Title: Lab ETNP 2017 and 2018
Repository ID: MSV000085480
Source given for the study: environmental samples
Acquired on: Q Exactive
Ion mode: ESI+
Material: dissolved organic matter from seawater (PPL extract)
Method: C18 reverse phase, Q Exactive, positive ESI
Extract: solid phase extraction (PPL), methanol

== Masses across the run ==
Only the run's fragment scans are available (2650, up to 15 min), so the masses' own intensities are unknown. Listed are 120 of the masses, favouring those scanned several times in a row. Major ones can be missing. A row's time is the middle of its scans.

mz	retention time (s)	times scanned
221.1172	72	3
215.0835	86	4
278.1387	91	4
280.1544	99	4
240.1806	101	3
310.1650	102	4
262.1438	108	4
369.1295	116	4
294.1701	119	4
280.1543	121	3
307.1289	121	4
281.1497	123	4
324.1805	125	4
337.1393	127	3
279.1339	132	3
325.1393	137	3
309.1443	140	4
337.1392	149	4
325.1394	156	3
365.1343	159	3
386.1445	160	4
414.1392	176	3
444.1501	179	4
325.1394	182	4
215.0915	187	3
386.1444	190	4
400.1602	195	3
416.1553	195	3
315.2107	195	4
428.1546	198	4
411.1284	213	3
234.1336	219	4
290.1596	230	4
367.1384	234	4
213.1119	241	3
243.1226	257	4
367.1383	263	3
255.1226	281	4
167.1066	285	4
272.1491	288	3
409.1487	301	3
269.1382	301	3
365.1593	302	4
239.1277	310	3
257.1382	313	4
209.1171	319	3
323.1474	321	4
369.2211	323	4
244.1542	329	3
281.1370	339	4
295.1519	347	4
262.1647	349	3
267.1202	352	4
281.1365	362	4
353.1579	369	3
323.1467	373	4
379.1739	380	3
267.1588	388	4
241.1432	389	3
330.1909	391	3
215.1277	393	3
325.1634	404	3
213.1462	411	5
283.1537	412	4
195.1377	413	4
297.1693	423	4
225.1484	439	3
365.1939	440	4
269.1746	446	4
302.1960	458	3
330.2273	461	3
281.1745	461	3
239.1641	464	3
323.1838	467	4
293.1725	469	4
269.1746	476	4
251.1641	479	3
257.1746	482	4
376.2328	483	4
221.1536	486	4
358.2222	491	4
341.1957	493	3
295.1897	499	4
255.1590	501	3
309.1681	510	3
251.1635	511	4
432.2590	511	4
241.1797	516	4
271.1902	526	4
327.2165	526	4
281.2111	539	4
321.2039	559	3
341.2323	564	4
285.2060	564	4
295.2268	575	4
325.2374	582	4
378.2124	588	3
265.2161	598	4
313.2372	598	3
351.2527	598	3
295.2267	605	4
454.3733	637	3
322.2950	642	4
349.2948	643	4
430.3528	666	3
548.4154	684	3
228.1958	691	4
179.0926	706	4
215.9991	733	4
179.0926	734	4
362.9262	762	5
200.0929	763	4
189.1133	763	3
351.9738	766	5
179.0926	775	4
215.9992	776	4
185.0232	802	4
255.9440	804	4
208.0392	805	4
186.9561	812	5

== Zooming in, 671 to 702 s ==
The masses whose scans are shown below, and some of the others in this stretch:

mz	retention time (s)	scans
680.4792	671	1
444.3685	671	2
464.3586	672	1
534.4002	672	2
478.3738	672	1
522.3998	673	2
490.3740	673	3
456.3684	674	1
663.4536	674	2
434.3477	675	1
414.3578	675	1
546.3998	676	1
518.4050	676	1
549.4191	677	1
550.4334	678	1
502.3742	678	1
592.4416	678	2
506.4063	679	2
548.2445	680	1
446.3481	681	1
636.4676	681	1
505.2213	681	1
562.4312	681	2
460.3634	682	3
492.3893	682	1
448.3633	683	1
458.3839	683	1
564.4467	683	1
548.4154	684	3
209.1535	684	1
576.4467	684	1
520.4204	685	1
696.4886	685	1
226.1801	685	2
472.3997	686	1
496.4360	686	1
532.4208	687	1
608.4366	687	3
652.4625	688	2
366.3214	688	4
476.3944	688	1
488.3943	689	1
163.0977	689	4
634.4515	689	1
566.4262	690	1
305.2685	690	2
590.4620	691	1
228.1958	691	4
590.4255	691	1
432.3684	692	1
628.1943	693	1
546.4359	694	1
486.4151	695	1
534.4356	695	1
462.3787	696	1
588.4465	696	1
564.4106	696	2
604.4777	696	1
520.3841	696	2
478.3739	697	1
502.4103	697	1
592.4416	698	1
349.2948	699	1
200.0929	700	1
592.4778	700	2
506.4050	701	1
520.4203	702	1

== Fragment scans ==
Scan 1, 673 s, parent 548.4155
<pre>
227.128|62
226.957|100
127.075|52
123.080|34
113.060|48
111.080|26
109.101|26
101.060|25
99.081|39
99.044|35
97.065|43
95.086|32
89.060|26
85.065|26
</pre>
Tentative composition C29H58NO8+. This ion alone may not settle the call. Estimated probability 0.79.
Assigned peaks: 85.065 C5H9O+; 95.086 C7H11+; 97.065 C6H9O+; 99.044 C5H7O2+; 99.081 C6H11O+; 101.060 C5H9O2+; 109.101 C8H13+; 111.080 C7H11O+; 113.060 C6H9O2+; 127.075 C7H11O2+; 227.128 C12H19O4+

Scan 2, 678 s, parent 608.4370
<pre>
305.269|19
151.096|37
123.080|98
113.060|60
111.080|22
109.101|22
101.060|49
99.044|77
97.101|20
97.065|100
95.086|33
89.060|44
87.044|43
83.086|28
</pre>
Tentative composition C31H62NO10+. This ion alone may not settle the call. Estimated probability 0.62.
Assigned peaks: 83.086 C6H11+; 87.044 C4H7O2+; 89.060 C4H9O2+; 95.086 C7H11+; 97.065 C6H9O+; 97.101 C7H13+; 99.044 C5H7O2+; 101.060 C5H9O2+; 109.101 C8H13+; 111.080 C7H11O+; 113.060 C6H9O2+; 151.096 C6H15O4+; 305.269 C17H37O4+

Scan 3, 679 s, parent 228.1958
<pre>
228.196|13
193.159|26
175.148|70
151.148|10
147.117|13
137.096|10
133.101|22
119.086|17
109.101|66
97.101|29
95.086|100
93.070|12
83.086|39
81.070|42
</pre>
Ion formula C13H26NO2+; adduct and structure open. Estimated probability 1.00. Likely class: Fatty Acyls.
Assigned peaks: 81.070 C6H9+ loss of C7H17NO2; 83.086 C6H11+ loss of C7H15NO2; 93.070 C7H9+; 95.086 C7H11+ loss of C6H15NO2; 97.101 C7H13+ loss of C6H13NO2; 109.101 C8H13+ loss of C5H13NO2; 119.086 C9H11+; 147.117 C11H15+; 151.148 C11H19+ loss of C2H7NO2; 175.148 C13H19+ loss of 2 H2O + NH3; 193.159 C13H21O+ loss of H2O + NH3; 228.196 precursor

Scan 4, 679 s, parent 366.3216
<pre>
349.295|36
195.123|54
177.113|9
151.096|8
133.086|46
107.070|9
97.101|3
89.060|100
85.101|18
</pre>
Ion C19H44NO5+, likely [M+NH4]+ of C19H40O5; structure open. Estimated probability 0.99. Likely class: Organooxygen compounds.
Assigned peaks: 85.101 C6H13+; 107.070 C4H11O3+; 151.096 C6H15O4+; 195.123 C8H19O5+ loss of C11H25N; 349.295 C19H41O5+ loss of NH3
Candidates for C19H40O5 [M+NH4]+, with the chance of each: 2-[2-[2-(2-undecoxyethoxy)ethoxy]ethoxy]ethanol, CCCCCCCCCCCOCCOCCOCCOCCO, p=0.49; not listed, p=0.51

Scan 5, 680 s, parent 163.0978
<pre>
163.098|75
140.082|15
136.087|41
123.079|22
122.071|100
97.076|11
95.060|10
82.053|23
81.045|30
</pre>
Ion formula C8H11N4+; adduct and structure open. Estimated probability 1.00.
Assigned peaks: 81.045 C4H5N2+ loss of C4H6N2; 95.060 C5H7N2+ loss of C3H4N2; 97.076 C5H9N2+ loss of C3H2N2; 122.071 C6H8N3+ loss of C2H3N; 136.087 C7H10N3+ loss of HCN; 163.098 precursor

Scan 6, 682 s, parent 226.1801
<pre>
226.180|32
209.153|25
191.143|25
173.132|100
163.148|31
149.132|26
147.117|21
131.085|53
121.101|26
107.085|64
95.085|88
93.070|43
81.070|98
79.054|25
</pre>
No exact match. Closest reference: Brassylic acid, O=C(O)CCCCCCCCCCCC(=O)O ([M+H-H2O]+ 227.1642), shifted by -0.9840 (+HN -O). 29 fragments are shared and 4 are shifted. That gives C13H24NO2+. Probably O replaced by NH (such as acid to amide); the site is not known. The link is tentative.
Assigned peaks: 79.054 C6H7+ loss of C7H17NO2; 81.070 C6H9+ loss of C7H15NO2; 93.070 C7H9+ loss of C6H15NO2; 95.085 C7H11+ loss of C6H13NO2; 107.085 C8H11+ loss of C5H13NO2; 131.085 C10H11+; 147.117 C11H15+; 149.132 C11H17+ loss of C2H7NO2; 163.148 C12H19+ loss of CH5NO2; 173.132 C13H17+ loss of 2 H2O + NH3; 191.143 C13H19O+ loss of H2O + NH3; 209.153 C13H21O2+ loss of NH3; 226.180 precursor

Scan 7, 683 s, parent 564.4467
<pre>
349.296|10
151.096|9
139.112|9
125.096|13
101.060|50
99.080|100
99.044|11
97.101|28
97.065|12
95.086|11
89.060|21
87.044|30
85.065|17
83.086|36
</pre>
Tentative composition C30H62NO8+. Estimated probability 0.57.
Assigned peaks: 83.086 C6H11+; 85.065 C5H9O+; 87.044 C4H7O2+; 95.086 C7H11+; 97.065 C6H9O+; 97.101 C7H13+; 99.044 C5H7O2+; 99.080 C6H11O+; 101.060 C5H9O2+; 125.096 C8H13O+; 139.112 C9H15O+; 151.096 C6H15O4+; 349.296 C19H41O5+

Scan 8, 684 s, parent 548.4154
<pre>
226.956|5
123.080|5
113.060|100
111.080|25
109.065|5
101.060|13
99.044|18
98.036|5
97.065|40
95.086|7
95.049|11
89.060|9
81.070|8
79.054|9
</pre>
Tentative composition C29H58NO8+. This ion alone may not settle the call. Estimated probability 0.59.
Assigned peaks: 79.054 C6H7+; 81.070 C6H9+; 95.049 C6H7O+; 95.086 C7H11+; 97.065 C6H9O+; 99.044 C5H7O2+; 101.060 C5H9O2+; 109.065 C7H9O+; 111.080 C7H11O+; 113.060 C6H9O2+

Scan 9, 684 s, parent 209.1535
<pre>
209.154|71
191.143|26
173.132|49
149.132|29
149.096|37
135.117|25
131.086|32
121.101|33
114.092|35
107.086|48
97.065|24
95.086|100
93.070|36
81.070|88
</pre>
Ion formula C13H21O2+; adduct and structure open. Estimated probability 1.00.
Assigned peaks: 81.070 C6H9+ loss of C7H12O2; 93.070 C7H9+ loss of C6H12O2; 95.086 C7H11+ loss of C6H10O2; 97.065 C6H9O+ loss of C7H12O; 107.086 C8H11+ loss of C5H10O2; 131.086 C10H11+; 135.117 C10H15+ loss of C3H6O2; 149.096 C10H13O+ loss of C3H8O; 149.132 C11H17+ loss of C2H4O2; 173.132 C13H17+ loss of 2 H2O; 191.143 C13H19O+ loss of H2O; 209.154 precursor

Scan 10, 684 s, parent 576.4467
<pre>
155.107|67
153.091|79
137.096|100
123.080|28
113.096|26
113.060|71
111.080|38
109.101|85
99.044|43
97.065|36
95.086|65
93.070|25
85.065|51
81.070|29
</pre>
Ion C31H62NO8+, likely [M+NH4]+ of C31H58O8; structure open. A better scan would help confirm this. Estimated probability 0.89.
Assigned peaks: 81.070 C6H9+; 85.065 C5H9O+; 93.070 C7H9+; 95.086 C7H11+; 97.065 C6H9O+; 99.044 C5H7O2+; 109.101 C8H13+; 111.080 C7H11O+; 113.060 C6H9O2+; 113.096 C7H13O+; 153.091 C9H13O2+; 155.107 C9H15O2+

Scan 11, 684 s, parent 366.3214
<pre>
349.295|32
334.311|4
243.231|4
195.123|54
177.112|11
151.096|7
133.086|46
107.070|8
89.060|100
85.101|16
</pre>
Ion C19H44NO5+, likely [M+NH4]+ of C19H40O5; structure open. Estimated probability 0.99. Likely class: Organooxygen compounds.
Assigned peaks: 85.101 C6H13+; 107.070 C4H11O3+; 151.096 C6H15O4+; 195.123 C8H19O5+ loss of C11H25N; 349.295 C19H41O5+ loss of NH3
Candidates for C19H40O5 [M+NH4]+, with the chance of each: 2-[2-[2-(2-undecoxyethoxy)ethoxy]ethoxy]ethanol, CCCCCCCCCCCOCCOCCOCCOCCO, p=0.49; not listed, p=0.51

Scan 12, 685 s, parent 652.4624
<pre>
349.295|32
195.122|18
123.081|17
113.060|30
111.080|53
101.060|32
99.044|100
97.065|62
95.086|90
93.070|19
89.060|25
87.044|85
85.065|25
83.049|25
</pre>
Ion formula C33H66NO11+; adduct and structure open. This ion alone may not settle the call. Estimated probability 0.97.
Assigned peaks: 83.049 C5H7O+; 85.065 C5H9O+; 87.044 C4H7O2+; 89.060 C4H9O2+; 93.070 C7H9+; 95.086 C7H11+; 97.065 C6H9O+; 99.044 C5H7O2+; 101.060 C5H9O2+; 111.080 C7H11O+; 113.060 C6H9O2+; 195.122 C8H19O5+; 349.295 C19H41O5+

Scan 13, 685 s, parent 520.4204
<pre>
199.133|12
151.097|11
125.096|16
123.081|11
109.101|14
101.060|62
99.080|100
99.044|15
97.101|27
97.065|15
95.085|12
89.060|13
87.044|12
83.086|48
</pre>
Tentative composition C28H58NO7+. Estimated probability 0.75.
Assigned peaks: 83.086 C6H11+; 87.044 C4H7O2+; 95.085 C7H11+; 97.065 C6H9O+; 97.101 C7H13+; 99.044 C5H7O2+; 99.080 C6H11O+; 101.060 C5H9O2+; 109.101 C8H13+; 125.096 C8H13O+; 151.097 C6H15O4+; 199.133 C11H19O3+

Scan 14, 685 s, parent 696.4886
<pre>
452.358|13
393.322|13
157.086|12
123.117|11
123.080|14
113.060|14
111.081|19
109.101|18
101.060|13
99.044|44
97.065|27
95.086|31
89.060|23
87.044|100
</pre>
Tentative composition C35H70NO12+. This spectrum alone may not be enough to confirm it. Estimated probability 0.68.
Assigned peaks: 87.044 C4H7O2+; 89.060 C4H9O2+; 95.086 C7H11+; 97.065 C6H9O+; 99.044 C5H7O2+; 101.060 C5H9O2+; 109.101 C8H13+; 111.081 C7H11O+; 113.060 C6H9O2+; 157.086 C8H13O3+; 393.322 C21H45O6+; 452.358 C23H50NO7+
Candidates for C35H66O12 [M+NH4]+, with the chance of each: CCCCCCCCCCCC(=O)OCCOCCOCCOCCOCCOCCOCCOC(=O)CCCCCCCC(=O)O (in silico), p=0.09; C#CCOCCOCCOCCOCCOCCOCCOCCOCCOCCOCCOC(=O)CCCCCCCCCCC, p=0.03; not listed, p=0.88

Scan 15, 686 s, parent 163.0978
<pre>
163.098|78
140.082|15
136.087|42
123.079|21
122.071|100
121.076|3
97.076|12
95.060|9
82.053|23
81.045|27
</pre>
Ion formula C8H11N4+; adduct and structure open. Estimated probability 1.00.
Assigned peaks: 81.045 C4H5N2+ loss of C4H6N2; 95.060 C5H7N2+ loss of C3H4N2; 97.076 C5H9N2+ loss of C3H2N2; 122.071 C6H8N3+ loss of C2H3N; 136.087 C7H10N3+ loss of HCN; 163.098 precursor

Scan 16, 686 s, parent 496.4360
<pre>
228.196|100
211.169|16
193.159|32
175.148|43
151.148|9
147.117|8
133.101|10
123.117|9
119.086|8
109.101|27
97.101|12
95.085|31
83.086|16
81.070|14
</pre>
Tentative composition C30H58NO4+. Estimated probability 0.84.
Assigned peaks: 81.070 C6H9+; 83.086 C6H11+; 95.085 C7H11+; 97.101 C7H13+; 109.101 C8H13+; 119.086 C9H11+; 147.117 C11H15+; 151.148 C11H19+; 175.148 C13H19+; 193.159 C13H21O+; 211.169 C13H23O2+; 228.196 C13H26NO2+

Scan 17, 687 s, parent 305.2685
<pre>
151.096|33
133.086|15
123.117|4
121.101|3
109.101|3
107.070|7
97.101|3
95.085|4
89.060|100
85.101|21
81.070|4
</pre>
Likely 2-[2-(2-undecoxyethoxy)ethoxy]ethanol, CCCCCCCCCCCOCCOCCOCCO or a close isomer (C17H36O4, [M+H]+). Estimated probability 0.71.
Assigned peaks: 85.101 C6H13+; 107.070 C4H11O3+ loss of C13H26O; 151.096 C6H15O4+ loss of C11H22

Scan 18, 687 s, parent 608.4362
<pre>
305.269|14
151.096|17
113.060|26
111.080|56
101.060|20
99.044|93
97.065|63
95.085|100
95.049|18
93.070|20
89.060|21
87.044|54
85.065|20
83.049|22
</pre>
Ranked ion formulas (unconfirmed): C31H62NO10+ 0.75. If right, neutral C31H58O10, [M+NH4]+. Assuming C31H62NO10+: assigned ions: 305.269 C17H37O4+, 151.096 C6H15O4+, 113.060 C6H9O2+, 111.080 C7H11O+, 101.060 C5H9O2+, 99.044 C5H7O2+, 97.065 C6H9O+, 95.085 C7H11+, 95.049 C6H7O+, 93.070 C7H9+, 89.060 C4H9O2+, 87.044 C4H7O2+, 85.065 C5H9O+, 83.049 C5H7O+.

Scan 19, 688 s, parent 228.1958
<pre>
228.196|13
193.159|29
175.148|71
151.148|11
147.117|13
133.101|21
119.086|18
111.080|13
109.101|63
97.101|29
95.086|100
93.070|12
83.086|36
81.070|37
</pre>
Ion formula C13H26NO2+; adduct and structure open. Possibly formed in the source. Estimated probability 1.00.
Assigned peaks: 81.070 C6H9+ loss of C7H17NO2; 83.086 C6H11+ loss of C7H15NO2; 93.070 C7H9+; 95.086 C7H11+ loss of C6H15NO2; 97.101 C7H13+ loss of C6H13NO2; 109.101 C8H13+ loss of C5H13NO2; 111.080 C7H11O+ loss of C6H15NO; 119.086 C9H11+; 147.117 C11H15+; 151.148 C11H19+ loss of C2H7NO2; 175.148 C13H19+ loss of 2 H2O + NH3; 193.159 C13H21O+ loss of H2O + NH3; 228.196 precursor

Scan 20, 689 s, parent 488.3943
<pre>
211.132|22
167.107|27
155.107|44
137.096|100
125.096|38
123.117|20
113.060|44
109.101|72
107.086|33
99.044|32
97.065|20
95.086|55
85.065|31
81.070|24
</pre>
Tentative composition C27H54NO6+. Estimated probability 0.54.
Assigned peaks: 81.070 C6H9+; 85.065 C5H9O+; 95.086 C7H11+; 97.065 C6H9O+; 99.044 C5H7O2+; 107.086 C8H11+; 109.101 C8H13+; 113.060 C6H9O2+; 125.096 C8H13O+; 155.107 C9H15O2+; 167.107 C10H15O2+; 211.132 C12H19O3+

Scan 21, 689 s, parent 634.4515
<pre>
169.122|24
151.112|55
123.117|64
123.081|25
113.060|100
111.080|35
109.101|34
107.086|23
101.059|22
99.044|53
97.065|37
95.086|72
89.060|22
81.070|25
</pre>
Tentatively Nonoxynol-9, CCCCCCCCCc1ccc(OCCOCCOCCOCCOCCOCCOCCOCCOCCO)cc1 (C33H60O10, [M+NH4]+). A better scan would help confirm this. Estimated probability 0.50.
Assigned peaks: 81.070 C6H9+; 89.060 C4H9O2+; 95.086 C7H11+; 97.065 C6H9O+; 99.044 C5H7O2+; 101.059 C5H9O2+; 107.086 C8H11+; 109.101 C8H13+; 111.080 C7H11O+; 113.060 C6H9O2+; 151.112 C10H15O+; 169.122 C10H17O2+
Candidates for C33H60O10 [M+NH4]+, with the chance of each: Nonoxynol-9, CCCCCCCCCc1ccc(OCCOCCOCCOCCOCCOCCOCCOCCOCCO)cc1, p=0.50; CCCCCCC(C)(C)c1ccc(OCCOCCOCCOCCOCCOCCOCCOCCOCCO)cc1, p=0.07; CCC(C)CC(C)(CC)c1ccc(OCCOCCOCCOCCOCCOCCOCCOCCOCCO)cc1, p=0.05; CCC(C)CCC(CC)c1ccc(OCCOCCOCCOCCOCCOCCOCCOCCOCCO)cc1, p=0.05; not listed, p=0.33

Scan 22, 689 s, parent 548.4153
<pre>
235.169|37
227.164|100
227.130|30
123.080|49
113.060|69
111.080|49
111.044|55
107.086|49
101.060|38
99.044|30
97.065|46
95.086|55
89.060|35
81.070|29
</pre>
Tentative composition C29H58NO8+. This ion alone may not settle the call. Estimated probability 0.67.
Assigned peaks: 81.070 C6H9+; 95.086 C7H11+; 97.065 C6H9O+; 99.044 C5H7O2+; 101.060 C5H9O2+; 107.086 C8H11+; 111.044 C6H7O2+; 111.080 C7H11O+; 113.060 C6H9O2+; 227.130 C15H17NO+•; 227.164 C13H23O3+; 235.169 C15H23O2+

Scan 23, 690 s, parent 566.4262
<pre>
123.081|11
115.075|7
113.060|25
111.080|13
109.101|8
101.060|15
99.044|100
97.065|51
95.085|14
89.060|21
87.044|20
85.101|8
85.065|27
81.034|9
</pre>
Ranked ion formulas (unconfirmed): C29H60NO9+ 0.81. If right, neutral C29H56O9, [M+NH4]+. Assuming C29H60NO9+: assigned product ions: 115.075 C6H11O2+, 113.060 C6H9O2+, 111.080 C7H11O+, 109.101 C8H13+, 101.060 C5H9O2+, 99.044 C5H7O2+, 97.065 C6H9O+, 95.085 C7H11+, 89.060 C4H9O2+, 87.044 C4H7O2+, 85.101 C6H13+, 85.065 C5H9O+, 81.034 C5H5O+.

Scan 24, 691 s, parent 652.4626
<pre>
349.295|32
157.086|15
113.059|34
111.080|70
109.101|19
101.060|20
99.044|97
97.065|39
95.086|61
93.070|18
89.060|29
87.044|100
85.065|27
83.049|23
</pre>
Ion formula C33H66NO11+; adduct and structure open. This ion alone may not settle the call. Estimated probability 0.98.
Assigned peaks: 83.049 C5H7O+; 85.065 C5H9O+; 87.044 C4H7O2+; 89.060 C4H9O2+; 93.070 C7H9+; 95.086 C7H11+; 97.065 C6H9O+; 99.044 C5H7O2+; 101.060 C5H9O2+; 109.101 C8H13+; 111.080 C7H11O+; 113.059 C6H9O2+; 157.086 C8H13O3+; 349.295 C19H41O5+

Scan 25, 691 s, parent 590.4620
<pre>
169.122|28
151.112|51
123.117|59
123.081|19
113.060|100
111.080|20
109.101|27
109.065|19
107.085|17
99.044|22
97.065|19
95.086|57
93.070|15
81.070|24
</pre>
Ranked ion formulas (unconfirmed): C32H64NO8+ 0.89. If right, neutral C32H60O8, [M+NH4]+. Assuming C32H64NO8+: fragments: 169.122 C10H17O2+, 151.112 C10H15O+, 113.060 C6H9O2+, 111.080 C7H11O+, 109.101 C8H13+, 109.065 C7H9O+, 107.085 C8H11+, 99.044 C5H7O2+, 97.065 C6H9O+, 95.086 C7H11+, 93.070 C7H9+, 81.070 C6H9+.

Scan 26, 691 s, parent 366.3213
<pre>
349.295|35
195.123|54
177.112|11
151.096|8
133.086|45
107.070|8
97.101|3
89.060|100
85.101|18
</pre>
Ion C19H44NO5+, likely [M+NH4]+ of C19H40O5; structure open. Estimated probability 0.99. Likely class: Organooxygen compounds.
Assigned peaks: 85.101 C6H13+; 107.070 C4H11O3+; 151.096 C6H15O4+; 195.123 C8H19O5+ loss of C11H25N; 349.295 C19H41O5+ loss of NH3
Candidates for C19H40O5 [M+NH4]+, with the chance of each: 2-[2-[2-(2-undecoxyethoxy)ethoxy]ethoxy]ethanol, CCCCCCCCCCCOCCOCCOCCOCCO, p=0.49; not listed, p=0.51

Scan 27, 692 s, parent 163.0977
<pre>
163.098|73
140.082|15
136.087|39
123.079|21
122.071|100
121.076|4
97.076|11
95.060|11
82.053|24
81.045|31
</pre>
Ion formula C8H11N4+; adduct and structure open. Estimated probability 1.00.
Assigned peaks: 81.045 C4H5N2+ loss of C4H6N2; 95.060 C5H7N2+ loss of C3H4N2; 97.076 C5H9N2+ loss of C3H2N2; 122.071 C6H8N3+ loss of C2H3N; 136.087 C7H10N3+ loss of HCN; 163.098 precursor

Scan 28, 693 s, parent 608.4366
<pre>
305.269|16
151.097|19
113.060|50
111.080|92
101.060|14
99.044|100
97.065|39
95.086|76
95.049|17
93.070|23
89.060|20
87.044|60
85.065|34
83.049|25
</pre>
Ranked ion formulas (unconfirmed): C31H62NO10+ 0.82. If right, neutral C31H58O10, [M+NH4]+. Assuming C31H62NO10+: fragments: 305.269 C17H37O4+, 151.097 C6H15O4+, 113.060 C6H9O2+, 111.080 C7H11O+, 101.060 C5H9O2+, 99.044 C5H7O2+, 97.065 C6H9O+, 95.086 C7H11+, 95.049 C6H7O+, 93.070 C7H9+, 89.060 C4H9O2+, 87.044 C4H7O2+, 85.065 C5H9O+, 83.049 C5H7O+.

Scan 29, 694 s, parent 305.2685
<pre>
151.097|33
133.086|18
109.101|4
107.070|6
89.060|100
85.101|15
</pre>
Likely 2-[2-(2-undecoxyethoxy)ethoxy]ethanol, CCCCCCCCCCCOCCOCCOCCO or a close isomer (C17H36O4, [M+H]+). Estimated probability 0.71. Likely class: Organooxygen compounds.
Assigned peaks: 85.101 C6H13+; 107.070 C4H11O3+ loss of C13H26O; 151.097 C6H15O4+ loss of C11H22

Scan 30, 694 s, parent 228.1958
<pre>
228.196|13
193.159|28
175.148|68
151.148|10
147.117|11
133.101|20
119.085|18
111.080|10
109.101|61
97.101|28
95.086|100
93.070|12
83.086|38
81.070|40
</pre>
Ion formula C13H26NO2+; adduct and structure open. Estimated probability 1.00. Likely class: Fatty Acyls.
Assigned peaks: 81.070 C6H9+ loss of C7H17NO2; 83.086 C6H11+ loss of C7H15NO2; 93.070 C7H9+; 95.086 C7H11+ loss of C6H15NO2; 97.101 C7H13+ loss of C6H13NO2; 109.101 C8H13+ loss of C5H13NO2; 111.080 C7H11O+ loss of C6H15NO; 119.085 C9H11+; 147.117 C11H15+; 151.148 C11H19+ loss of C2H7NO2; 175.148 C13H19+ loss of 2 H2O + NH3; 193.159 C13H21O+ loss of H2O + NH3; 228.196 precursor

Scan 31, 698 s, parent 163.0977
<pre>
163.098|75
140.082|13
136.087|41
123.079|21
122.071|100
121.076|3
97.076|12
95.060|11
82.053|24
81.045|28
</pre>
Ion formula C8H11N4+; adduct and structure open. Estimated probability 1.00.
Assigned peaks: 81.045 C4H5N2+ loss of C4H6N2; 95.060 C5H7N2+ loss of C3H4N2; 97.076 C5H9N2+ loss of C3H2N2; 122.071 C6H8N3+ loss of C2H3N; 136.087 C7H10N3+ loss of HCN; 163.098 precursor

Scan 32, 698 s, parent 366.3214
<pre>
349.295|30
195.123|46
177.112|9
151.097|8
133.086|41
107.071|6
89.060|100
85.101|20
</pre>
Ion C19H44NO5+, likely [M+NH4]+ of C19H40O5; structure open. Estimated probability 0.99.
Assigned peaks: 85.101 C6H13+; 107.071 C4H11O3+; 151.097 C6H15O4+; 195.123 C8H19O5+ loss of C11H25N; 349.295 C19H41O5+ loss of NH3
Candidates for C19H40O5 [M+NH4]+, with the chance of each: 2-[2-[2-(2-undecoxyethoxy)ethoxy]ethoxy]ethanol, CCCCCCCCCCCOCCOCCOCCOCCO, p=0.49; not listed, p=0.51

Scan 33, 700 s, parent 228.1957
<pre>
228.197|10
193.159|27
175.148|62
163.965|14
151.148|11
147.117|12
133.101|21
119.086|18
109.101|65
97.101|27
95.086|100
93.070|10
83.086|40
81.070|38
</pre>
Ion formula C13H26NO2+; adduct and structure open. Estimated probability 1.00. Likely class: Fatty Acyls.
Assigned peaks: 81.070 C6H9+ loss of C7H17NO2; 83.086 C6H11+ loss of C7H15NO2; 93.070 C7H9+; 95.086 C7H11+ loss of C6H15NO2; 97.101 C7H13+ loss of C6H13NO2; 109.101 C8H13+ loss of C5H13NO2; 119.086 C9H11+; 147.117 C11H15+; 151.148 C11H19+ loss of C2H7NO2; 175.148 C13H19+ loss of 2 H2O + NH3; 193.159 C13H21O+ loss of H2O + NH3; 228.197 precursor

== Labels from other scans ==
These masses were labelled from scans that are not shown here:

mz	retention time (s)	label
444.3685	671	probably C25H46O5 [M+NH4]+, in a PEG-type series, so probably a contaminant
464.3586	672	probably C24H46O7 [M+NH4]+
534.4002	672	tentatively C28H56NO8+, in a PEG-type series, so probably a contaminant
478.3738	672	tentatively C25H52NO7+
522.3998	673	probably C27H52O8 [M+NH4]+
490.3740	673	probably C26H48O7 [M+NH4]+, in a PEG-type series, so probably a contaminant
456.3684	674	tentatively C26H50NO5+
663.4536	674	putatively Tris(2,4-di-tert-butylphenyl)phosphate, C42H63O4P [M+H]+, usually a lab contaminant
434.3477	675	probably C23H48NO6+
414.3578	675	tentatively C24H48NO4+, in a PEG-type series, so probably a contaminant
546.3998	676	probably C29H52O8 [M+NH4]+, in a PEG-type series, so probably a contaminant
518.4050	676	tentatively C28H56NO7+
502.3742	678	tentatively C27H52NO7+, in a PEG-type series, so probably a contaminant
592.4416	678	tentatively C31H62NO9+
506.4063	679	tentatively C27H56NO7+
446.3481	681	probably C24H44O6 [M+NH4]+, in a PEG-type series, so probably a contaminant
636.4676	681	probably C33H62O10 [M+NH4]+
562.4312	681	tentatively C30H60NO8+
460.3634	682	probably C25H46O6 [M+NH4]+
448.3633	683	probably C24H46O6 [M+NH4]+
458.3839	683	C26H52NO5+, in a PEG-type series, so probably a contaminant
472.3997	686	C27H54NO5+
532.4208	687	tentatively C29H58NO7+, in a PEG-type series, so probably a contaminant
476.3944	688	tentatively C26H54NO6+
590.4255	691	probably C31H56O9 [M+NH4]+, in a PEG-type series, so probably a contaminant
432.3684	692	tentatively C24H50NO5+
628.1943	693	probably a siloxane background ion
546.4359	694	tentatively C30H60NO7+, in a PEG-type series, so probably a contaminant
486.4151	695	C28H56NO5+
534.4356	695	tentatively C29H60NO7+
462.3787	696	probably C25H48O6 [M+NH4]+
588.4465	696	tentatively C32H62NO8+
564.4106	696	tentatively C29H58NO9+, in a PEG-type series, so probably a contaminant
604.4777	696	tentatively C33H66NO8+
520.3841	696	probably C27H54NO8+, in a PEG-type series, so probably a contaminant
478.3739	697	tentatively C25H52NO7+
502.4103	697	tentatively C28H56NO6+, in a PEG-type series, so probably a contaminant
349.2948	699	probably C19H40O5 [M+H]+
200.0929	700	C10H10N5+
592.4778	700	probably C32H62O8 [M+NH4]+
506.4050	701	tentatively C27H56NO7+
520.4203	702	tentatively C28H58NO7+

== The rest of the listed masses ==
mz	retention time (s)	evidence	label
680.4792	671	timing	probably [M+NH4]+ of the molecule that gives 663.4536 (putatively Tris(2,4-di-tert-butylphenyl)phosphate), usually a lab contaminant
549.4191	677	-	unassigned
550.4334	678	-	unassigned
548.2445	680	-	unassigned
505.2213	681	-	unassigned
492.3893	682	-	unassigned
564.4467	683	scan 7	tentatively C30H62NO8+
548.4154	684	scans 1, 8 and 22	tentatively C29H58NO8+
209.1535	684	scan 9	C13H21O2+
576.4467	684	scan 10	probably C31H58O8 [M+NH4]+, in a PEG-type series, so probably a contaminant
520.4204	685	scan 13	tentatively C28H58NO7+
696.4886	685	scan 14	tentatively C35H70NO12+, in a PEG-type series, so probably a contaminant
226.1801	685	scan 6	C13H24NO2+
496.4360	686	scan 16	tentatively C30H58NO4+
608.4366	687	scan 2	tentatively C31H62NO10+, in a PEG-type series, so probably a contaminant
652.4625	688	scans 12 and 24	probably C33H66NO11+, in a PEG-type series, so probably a contaminant
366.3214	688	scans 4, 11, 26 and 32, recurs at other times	probably C19H40O5 [M+NH4]+ (perhaps background, or a peak's tail)
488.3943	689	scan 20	tentatively C27H54NO6+, in a PEG-type series, so probably a contaminant
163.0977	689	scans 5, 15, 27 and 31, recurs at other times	C8H11N4+ (perhaps background, or a peak's tail)
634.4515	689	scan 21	tentatively Nonoxynol-9, C33H60O10 [M+NH4]+, usually a lab contaminant
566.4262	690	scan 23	unassigned
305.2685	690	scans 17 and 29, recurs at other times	likely 2-[2-(2-undecoxyethoxy)ethoxy]ethanol or an isomer, C17H36O4 [M+H]+, usually a lab contaminant (perhaps background, or a peak's tail)
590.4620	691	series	likely a PEG-type polymer or detergent, one of a series with steps of C2H4O
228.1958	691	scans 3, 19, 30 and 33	C13H26NO2+
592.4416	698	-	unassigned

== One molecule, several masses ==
- At 674 s, 2 masses probably come from one molecule, putatively Tris(2,4-di-tert-butylphenyl)phosphate (C42H63O4P), usually a lab contaminant: 663.4536 [M+H]+ and 680.4792 [M+NH4]+.